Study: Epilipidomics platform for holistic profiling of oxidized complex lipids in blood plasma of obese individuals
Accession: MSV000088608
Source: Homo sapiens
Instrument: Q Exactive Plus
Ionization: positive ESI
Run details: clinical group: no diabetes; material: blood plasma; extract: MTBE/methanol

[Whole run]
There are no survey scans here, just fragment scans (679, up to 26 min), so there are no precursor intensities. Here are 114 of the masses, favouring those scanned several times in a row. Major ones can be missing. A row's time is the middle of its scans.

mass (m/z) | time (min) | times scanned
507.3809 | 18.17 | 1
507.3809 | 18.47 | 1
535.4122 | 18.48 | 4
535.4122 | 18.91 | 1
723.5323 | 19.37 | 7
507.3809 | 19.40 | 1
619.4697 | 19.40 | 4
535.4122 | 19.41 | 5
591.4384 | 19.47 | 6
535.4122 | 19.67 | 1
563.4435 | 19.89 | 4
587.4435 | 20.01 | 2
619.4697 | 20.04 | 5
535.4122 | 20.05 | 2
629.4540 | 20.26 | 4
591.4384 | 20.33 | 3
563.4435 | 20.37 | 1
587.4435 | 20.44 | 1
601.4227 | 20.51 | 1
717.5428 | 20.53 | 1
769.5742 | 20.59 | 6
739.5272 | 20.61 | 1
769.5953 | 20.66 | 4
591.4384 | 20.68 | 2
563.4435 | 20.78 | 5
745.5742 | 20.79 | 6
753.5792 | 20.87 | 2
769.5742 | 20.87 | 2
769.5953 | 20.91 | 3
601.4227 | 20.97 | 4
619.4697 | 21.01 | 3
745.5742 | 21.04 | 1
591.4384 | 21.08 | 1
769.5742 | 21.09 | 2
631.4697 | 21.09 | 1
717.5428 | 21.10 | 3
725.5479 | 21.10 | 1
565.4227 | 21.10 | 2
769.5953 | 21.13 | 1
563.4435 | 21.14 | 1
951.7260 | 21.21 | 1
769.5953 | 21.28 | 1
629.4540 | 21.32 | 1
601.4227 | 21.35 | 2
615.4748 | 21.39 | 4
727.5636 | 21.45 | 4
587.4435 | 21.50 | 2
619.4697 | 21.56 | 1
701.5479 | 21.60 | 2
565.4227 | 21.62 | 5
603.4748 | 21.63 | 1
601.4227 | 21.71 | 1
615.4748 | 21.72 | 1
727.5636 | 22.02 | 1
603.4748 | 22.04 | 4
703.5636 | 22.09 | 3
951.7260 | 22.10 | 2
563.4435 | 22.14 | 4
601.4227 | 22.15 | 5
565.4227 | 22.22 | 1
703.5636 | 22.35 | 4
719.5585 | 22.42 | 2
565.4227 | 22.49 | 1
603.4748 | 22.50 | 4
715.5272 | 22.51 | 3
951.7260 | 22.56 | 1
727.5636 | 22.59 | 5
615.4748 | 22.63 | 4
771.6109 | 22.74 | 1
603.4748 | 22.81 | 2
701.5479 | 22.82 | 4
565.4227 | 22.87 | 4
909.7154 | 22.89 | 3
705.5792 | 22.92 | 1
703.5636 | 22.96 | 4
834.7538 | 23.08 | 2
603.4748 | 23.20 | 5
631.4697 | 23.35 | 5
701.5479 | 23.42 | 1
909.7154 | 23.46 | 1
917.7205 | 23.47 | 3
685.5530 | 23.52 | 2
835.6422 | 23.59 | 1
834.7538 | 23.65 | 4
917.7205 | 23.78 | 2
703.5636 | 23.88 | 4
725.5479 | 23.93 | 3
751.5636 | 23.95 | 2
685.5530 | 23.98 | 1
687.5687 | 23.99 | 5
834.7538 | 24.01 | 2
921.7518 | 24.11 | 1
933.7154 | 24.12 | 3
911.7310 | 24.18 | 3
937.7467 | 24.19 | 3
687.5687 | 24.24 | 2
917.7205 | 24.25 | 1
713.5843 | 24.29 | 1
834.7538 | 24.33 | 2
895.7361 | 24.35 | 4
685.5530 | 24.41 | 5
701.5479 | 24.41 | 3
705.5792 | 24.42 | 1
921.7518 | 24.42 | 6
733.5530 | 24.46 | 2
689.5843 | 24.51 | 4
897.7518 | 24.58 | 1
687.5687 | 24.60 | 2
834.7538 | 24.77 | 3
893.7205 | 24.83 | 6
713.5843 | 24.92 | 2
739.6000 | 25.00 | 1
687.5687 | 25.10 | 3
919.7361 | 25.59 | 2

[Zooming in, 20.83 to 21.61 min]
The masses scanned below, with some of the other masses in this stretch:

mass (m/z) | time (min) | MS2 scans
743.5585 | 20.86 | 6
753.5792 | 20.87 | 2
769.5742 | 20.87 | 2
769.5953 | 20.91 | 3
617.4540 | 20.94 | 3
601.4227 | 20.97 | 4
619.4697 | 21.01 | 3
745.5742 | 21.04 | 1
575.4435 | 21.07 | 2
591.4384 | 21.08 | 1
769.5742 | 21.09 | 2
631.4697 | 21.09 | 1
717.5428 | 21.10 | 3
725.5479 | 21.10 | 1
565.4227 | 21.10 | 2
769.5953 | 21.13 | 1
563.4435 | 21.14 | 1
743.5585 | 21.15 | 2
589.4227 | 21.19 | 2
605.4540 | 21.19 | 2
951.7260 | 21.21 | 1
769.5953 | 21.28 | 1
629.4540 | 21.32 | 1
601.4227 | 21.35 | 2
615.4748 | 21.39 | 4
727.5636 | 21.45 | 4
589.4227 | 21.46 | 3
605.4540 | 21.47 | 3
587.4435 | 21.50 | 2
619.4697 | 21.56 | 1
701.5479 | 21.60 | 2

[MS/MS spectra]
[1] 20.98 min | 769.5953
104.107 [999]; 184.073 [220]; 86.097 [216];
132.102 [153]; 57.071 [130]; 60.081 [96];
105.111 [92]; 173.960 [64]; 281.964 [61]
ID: Fragments with one fitting formula: 104.107 C5H14NO+, 86.097 C5H12N+, 60.081 C3H10N+. Possible markers: 104.107 (choline). Formula: undetermined. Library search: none.

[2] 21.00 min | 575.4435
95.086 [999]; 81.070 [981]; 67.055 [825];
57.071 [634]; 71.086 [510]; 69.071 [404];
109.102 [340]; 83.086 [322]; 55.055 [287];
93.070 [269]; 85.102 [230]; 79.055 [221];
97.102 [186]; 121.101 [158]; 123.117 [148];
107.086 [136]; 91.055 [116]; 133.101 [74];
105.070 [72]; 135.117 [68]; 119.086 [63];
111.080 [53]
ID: Candidate ion formulas, none certain: C32H64O6P+ 0.53. Top candidate: [M+H]+ of C32H63O6P. Under C32H64O6P+: peaks explained: 135.117 C10H15+, 133.101 C10H13+, 123.117 C9H15+, 121.101 C9H13+, 119.086 C9H11+, 111.080 C7H11O+, 109.102 C8H13+, 107.086 C8H11+, 105.070 C8H9+, 97.102 C7H13+, 95.086 C7H11+, 93.070 C7H9+, 91.055 C7H7+, 85.102 C6H13+, 83.086 C6H11+, 81.070 C6H9+, 79.055 C6H7+, 71.086 C5H11+, 69.071 C5H9+, 67.055 C5H7+, 57.071 C4H9+, 55.055 C4H7+. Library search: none.

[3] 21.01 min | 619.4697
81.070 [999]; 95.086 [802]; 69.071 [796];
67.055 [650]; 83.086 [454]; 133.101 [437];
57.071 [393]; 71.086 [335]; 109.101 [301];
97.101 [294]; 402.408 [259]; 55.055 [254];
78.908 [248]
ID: A weak lead: PA O-31:1, C34H67O7P, [M+H]+. This scan alone may not settle the call. Confidence 0.69.
Peak assignments: 109.101 = C8H13+ | 97.101 = C7H13+ | 95.086 = C7H11+ | 83.086 = C6H11+ | 81.070 = C6H9+ | 71.086 = C5H11+ | 69.071 = C5H9+ | 67.055 = C5H7+ | 57.071 = C4H9+ | 55.055 = C4H7+

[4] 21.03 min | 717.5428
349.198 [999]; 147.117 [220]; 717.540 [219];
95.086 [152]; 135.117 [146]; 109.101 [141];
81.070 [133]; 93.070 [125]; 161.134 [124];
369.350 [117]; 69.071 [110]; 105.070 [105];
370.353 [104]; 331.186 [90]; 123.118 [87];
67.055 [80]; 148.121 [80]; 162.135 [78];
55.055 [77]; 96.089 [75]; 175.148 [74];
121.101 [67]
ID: Fragments with one fitting formula: 123.118 C9H15+, 109.101 C8H13+, 105.070 C8H9+, 95.086 C7H11+, 93.070 C7H9+, 81.070 C6H9+, 69.071 C5H9+. Formula: undetermined. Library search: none.

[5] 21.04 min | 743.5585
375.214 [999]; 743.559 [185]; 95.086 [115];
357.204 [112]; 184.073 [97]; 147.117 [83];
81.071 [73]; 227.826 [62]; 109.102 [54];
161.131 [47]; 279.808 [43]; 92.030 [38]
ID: Fragments with one fitting formula: 147.117 C11H15+, 109.102 C8H13+, 95.086 C7H11+, 81.071 C6H9+. Formula: undetermined. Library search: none.

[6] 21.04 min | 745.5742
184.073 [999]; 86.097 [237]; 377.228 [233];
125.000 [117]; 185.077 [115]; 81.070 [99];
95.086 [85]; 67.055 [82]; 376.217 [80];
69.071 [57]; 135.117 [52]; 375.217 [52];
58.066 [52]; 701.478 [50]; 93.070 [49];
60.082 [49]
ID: Fragments with one fitting formula: 135.117 C10H15+, 95.086 C7H11+, 86.097 C5H12N+, 81.070 C6H9+, 69.071 C5H9+, 67.055 C5H7+. Formula: undetermined. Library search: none.

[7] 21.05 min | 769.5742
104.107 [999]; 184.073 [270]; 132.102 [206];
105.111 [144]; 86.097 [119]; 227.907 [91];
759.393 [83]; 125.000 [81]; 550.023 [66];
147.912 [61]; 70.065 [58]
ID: Fragments with one fitting formula: 132.102 C6H14NO2+, 104.107 C5H14NO+, 86.097 C5H12N+, 70.065 C4H8N+. Possible markers: 104.107 (choline). Formula: undetermined. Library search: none.

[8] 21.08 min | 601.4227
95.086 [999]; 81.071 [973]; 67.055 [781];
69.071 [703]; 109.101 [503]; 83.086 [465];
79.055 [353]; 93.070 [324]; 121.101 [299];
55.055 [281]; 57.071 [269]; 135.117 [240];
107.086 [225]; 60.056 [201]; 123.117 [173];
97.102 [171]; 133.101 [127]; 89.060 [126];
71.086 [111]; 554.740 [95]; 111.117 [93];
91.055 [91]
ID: Fragments with one fitting formula: 121.101 C9H13+, 111.117 C8H15+, 109.101 C8H13+, 107.086 C8H11+, 97.102 C7H13+, 95.086 C7H11+, 93.070 C7H9+, 91.055 C7H7+, 89.060 C4H9O2+, 83.086 C6H11+, 81.071 C6H9+, 79.055 C6H7+, 71.086 C5H11+, 69.071 C5H9+. Formula: undetermined. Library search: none.

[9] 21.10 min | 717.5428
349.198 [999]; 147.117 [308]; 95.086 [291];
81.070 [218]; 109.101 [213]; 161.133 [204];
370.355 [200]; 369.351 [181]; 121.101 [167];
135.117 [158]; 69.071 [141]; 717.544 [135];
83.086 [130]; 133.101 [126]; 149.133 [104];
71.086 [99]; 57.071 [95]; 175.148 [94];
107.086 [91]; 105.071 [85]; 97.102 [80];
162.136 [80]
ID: Fragments with one fitting formula: 161.133 C12H17+, 149.133 C11H17+, 121.101 C9H13+, 109.101 C8H13+, 107.086 C8H11+, 105.071 C8H9+, 97.102 C7H13+, 95.086 C7H11+, 83.086 C6H11+, 81.070 C6H9+, 71.086 C5H11+. Formula: undetermined. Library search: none.

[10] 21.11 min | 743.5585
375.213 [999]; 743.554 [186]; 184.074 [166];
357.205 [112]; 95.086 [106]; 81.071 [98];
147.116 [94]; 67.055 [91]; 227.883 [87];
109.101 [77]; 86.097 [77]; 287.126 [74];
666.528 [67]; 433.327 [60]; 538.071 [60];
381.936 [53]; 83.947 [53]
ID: Fragments with one fitting formula: 109.101 C8H13+, 95.086 C7H11+, 86.097 C5H12N+. Formula: undetermined. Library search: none.

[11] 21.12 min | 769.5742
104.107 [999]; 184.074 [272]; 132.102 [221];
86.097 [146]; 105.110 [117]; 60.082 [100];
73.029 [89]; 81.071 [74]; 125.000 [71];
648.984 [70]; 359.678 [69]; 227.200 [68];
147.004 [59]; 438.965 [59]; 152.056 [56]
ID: Fragments with one fitting formula: 132.102 C6H14NO2+, 104.107 C5H14NO+, 86.097 C5H12N+, 81.071 C6H9+, 73.029 C3H5O2+. Possible markers: 104.107 (choline). Formula: undetermined. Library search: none.

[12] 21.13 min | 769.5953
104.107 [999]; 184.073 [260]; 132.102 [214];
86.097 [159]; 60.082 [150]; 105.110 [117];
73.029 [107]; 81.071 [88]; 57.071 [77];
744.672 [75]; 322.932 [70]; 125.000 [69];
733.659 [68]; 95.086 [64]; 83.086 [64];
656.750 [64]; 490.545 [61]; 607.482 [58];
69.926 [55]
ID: Fragments with one fitting formula: 104.107 C5H14NO+, 95.086 C7H11+, 86.097 C5H12N+, 83.086 C6H11+, 81.071 C6H9+, 73.029 C3H5O2+. Possible markers: 104.107 (choline). Formula: undetermined. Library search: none.

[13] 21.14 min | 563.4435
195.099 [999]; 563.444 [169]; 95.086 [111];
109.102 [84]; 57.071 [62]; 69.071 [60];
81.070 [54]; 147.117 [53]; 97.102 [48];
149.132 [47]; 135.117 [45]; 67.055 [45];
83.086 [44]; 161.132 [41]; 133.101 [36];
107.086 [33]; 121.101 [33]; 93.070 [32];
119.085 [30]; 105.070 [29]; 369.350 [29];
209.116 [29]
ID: Tentative composition C36H60NaO3+. Confidence 0.61. Class: Steroids and steroid derivatives.
Ranked candidates for C36H60O3 [M+Na]+: CC(C)CCCC(C)C1CCC2C3CC=C4CC(OC(=O)CCCCCCCC=O)CCC4(C)C3CCC12C, p=0.34 | CC(=O)CCCCCCC(=O)OC1CCC2(C)C(=CCC3C2CCC2(C)C(C(C)CCCC(C)C)CCC32)C1, p=0.07 | other, p=0.59
Peak assignments: 563.444 = C36H60NaO3+ (precursor) | 195.099 = C9H16NaO3+ | 161.132 = C12H17+ | 149.132 = C11H17+ | 147.117 = C11H15+ | 135.117 = C10H15+ | 109.102 = C8H13+ | 97.102 = C7H13+ | 95.086 = C7H11+ | 83.086 = C6H11+ | 81.070 = C6H9+ | 69.071 = C5H9+ | 67.055 = C5H7+ | 57.071 = C4H9+

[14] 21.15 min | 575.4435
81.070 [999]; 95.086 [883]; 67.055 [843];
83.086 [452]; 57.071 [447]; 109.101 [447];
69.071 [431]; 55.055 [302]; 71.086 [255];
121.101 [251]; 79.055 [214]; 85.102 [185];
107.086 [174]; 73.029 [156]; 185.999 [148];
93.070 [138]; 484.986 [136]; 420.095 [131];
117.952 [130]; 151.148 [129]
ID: Fragments with one fitting formula: 121.101 C9H13+, 109.101 C8H13+, 107.086 C8H11+, 95.086 C7H11+, 93.070 C7H9+, 85.102 C6H13+, 83.086 C6H11+, 81.070 C6H9+, 79.055 C6H7+, 73.029 C3H5O2+. Formula: undetermined. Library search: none.

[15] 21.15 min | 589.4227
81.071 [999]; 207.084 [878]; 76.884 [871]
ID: Tentative composition C32H62O7P+. This scan alone may not settle the call.

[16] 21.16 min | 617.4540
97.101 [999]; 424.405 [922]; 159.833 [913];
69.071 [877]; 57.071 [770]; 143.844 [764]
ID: Tentative composition C34H66O7P+. This scan alone may not settle the call. Confidence 0.69.
Peak assignments: 97.101 = C7H13+ | 69.071 = C5H9+ | 57.071 = C4H9+

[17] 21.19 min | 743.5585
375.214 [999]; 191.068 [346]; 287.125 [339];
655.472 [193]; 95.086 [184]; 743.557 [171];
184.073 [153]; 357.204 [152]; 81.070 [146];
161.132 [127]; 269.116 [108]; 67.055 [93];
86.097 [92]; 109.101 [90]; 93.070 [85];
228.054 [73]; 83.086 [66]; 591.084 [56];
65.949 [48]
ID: Tentative composition C47H76NaO5+. Confidence 0.51.
Peak assignments: 743.557 = C47H76NaO5+ (precursor) | 655.472 = C42H64NaO4+ | 357.204 = C20H30NaO4+ | 269.116 = C15H18NaO3+ | 191.068 = C9H12NaO3+ | 161.132 = C12H17+ | 109.101 = C8H13+ | 95.086 = C7H11+ | 93.070 = C7H9+ | 83.086 = C6H11+ | 81.070 = C6H9+ | 67.055 = C5H7+

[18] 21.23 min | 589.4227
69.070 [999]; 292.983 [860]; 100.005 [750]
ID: Tentative composition C32H62O7P+. This scan alone may not settle the call.

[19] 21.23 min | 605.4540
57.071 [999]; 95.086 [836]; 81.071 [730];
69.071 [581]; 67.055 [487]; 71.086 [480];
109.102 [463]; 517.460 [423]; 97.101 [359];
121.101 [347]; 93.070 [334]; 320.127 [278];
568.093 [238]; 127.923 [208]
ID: Fragments with one fitting formula: 121.101 C9H13+, 109.102 C8H13+, 97.101 C7H13+, 95.086 C7H11+, 93.070 C7H9+, 81.071 C6H9+, 69.071 C5H9+. Formula: undetermined. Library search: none.

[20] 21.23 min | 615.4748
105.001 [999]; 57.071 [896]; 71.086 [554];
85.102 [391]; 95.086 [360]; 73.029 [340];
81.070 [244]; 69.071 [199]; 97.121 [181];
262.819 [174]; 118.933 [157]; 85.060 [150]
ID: Fragments with one fitting formula: 95.086 C7H11+, 85.102 C6H13+, 81.070 C6H9+, 73.029 C3H5O2+, 71.086 C5H11+. Formula: undetermined. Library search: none.

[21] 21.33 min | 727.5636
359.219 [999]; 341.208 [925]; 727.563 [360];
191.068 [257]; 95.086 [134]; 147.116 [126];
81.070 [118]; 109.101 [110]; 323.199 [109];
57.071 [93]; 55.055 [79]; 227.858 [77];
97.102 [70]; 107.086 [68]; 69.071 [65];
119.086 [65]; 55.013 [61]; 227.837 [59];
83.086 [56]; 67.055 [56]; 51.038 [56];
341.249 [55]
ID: Tentative composition C47H76NaO4+.

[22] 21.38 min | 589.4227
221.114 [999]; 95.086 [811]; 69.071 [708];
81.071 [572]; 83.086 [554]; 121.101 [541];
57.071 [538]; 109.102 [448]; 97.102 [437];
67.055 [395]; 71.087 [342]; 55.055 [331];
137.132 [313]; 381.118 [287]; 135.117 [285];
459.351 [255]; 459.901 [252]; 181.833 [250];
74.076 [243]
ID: Tentative composition C32H62O7P+. This scan alone may not settle the call. Confidence 0.70.
Peak assignments: 137.132 = C10H17+ | 135.117 = C10H15+ | 121.101 = C9H13+ | 109.102 = C8H13+ | 97.102 = C7H13+ | 95.086 = C7H11+ | 83.086 = C6H11+ | 81.071 = C6H9+ | 71.087 = C5H11+ | 69.071 = C5H9+ | 67.055 = C5H7+ | 57.071 = C4H9+ | 55.055 = C4H7+

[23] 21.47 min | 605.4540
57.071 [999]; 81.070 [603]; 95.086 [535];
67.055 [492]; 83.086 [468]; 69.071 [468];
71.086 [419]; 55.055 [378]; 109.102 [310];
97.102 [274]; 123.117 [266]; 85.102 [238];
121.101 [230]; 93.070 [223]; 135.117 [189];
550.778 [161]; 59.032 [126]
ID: Fragments with one fitting formula: 123.117 C9H15+, 109.102 C8H13+, 97.102 C7H13+, 95.086 C7H11+, 93.070 C7H9+, 85.102 C6H13+, 83.086 C6H11+, 81.070 C6H9+, 71.086 C5H11+, 69.071 C5H9+, 67.055 C5H7+. Formula: undetermined. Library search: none.

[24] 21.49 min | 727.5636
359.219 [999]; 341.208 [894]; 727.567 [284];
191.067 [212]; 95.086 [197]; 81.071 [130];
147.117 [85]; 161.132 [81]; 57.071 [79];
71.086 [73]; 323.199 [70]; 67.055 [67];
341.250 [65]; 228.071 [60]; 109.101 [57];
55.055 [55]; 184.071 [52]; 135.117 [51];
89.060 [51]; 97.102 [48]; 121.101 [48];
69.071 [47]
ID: Tentative composition C47H76NaO4+.

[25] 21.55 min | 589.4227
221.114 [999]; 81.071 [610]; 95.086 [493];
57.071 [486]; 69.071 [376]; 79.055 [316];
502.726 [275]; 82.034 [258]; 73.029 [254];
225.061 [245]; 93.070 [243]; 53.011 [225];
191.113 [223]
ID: Fragments with one fitting formula: 95.086 C7H11+, 93.070 C7H9+, 81.071 C6H9+, 79.055 C6H7+, 73.029 C3H5O2+. Formula: undetermined. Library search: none.

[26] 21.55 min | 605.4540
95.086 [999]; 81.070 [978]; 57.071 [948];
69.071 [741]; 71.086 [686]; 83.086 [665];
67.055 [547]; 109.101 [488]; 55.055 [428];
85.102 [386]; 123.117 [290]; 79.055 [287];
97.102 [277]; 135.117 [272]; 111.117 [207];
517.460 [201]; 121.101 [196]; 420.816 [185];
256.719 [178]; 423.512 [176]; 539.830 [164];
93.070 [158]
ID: Fragments with one fitting formula: 123.117 C9H15+, 111.117 C8H15+, 109.101 C8H13+, 97.102 C7H13+, 95.086 C7H11+, 93.070 C7H9+, 85.102 C6H13+, 83.086 C6H11+, 81.070 C6H9+. Formula: undetermined. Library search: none.

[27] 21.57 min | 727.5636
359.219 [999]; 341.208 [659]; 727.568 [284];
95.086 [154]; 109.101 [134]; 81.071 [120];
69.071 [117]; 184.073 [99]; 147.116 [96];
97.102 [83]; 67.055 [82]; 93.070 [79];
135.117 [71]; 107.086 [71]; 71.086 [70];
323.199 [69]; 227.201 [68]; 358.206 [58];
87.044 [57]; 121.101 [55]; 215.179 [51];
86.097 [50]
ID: Tentative composition C47H76NaO4+.

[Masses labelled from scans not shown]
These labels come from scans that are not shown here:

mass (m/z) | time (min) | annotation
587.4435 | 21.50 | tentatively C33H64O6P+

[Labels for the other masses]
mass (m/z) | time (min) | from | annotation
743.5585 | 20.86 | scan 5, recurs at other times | not assigned (perhaps background, or a peak's tail)
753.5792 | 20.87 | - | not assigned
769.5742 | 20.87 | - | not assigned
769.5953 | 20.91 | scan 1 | not assigned
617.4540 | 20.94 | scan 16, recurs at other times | tentatively C34H66O7P+ (perhaps background, or a peak's tail)
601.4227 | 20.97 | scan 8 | not assigned
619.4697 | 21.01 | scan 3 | tentatively PA O-31:1, C34H67O7P [M+H]+
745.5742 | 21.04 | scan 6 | not assigned
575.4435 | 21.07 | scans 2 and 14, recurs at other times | not assigned (perhaps background, or a peak's tail)
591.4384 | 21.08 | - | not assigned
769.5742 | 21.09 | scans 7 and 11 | not assigned
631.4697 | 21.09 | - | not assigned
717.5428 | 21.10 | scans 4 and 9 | not assigned
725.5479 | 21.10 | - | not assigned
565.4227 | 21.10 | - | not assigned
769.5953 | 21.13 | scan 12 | not assigned
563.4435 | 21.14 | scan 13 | tentatively C36H60NaO3+
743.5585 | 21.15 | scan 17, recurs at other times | tentatively C47H76NaO5+ (perhaps background, or a peak's tail)
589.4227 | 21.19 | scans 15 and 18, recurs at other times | tentatively C32H62O7P+ (perhaps background, or a peak's tail)
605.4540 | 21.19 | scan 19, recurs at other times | not assigned (perhaps background, or a peak's tail)
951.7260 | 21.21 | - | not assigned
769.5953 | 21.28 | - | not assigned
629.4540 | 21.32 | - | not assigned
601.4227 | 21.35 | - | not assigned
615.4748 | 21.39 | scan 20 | not assigned
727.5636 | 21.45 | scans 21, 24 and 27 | tentatively C47H76NaO4+
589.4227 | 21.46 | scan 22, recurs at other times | tentatively C32H62O7P+ (perhaps background, or a peak's tail)
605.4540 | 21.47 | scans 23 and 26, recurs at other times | not assigned (perhaps background, or a peak's tail)
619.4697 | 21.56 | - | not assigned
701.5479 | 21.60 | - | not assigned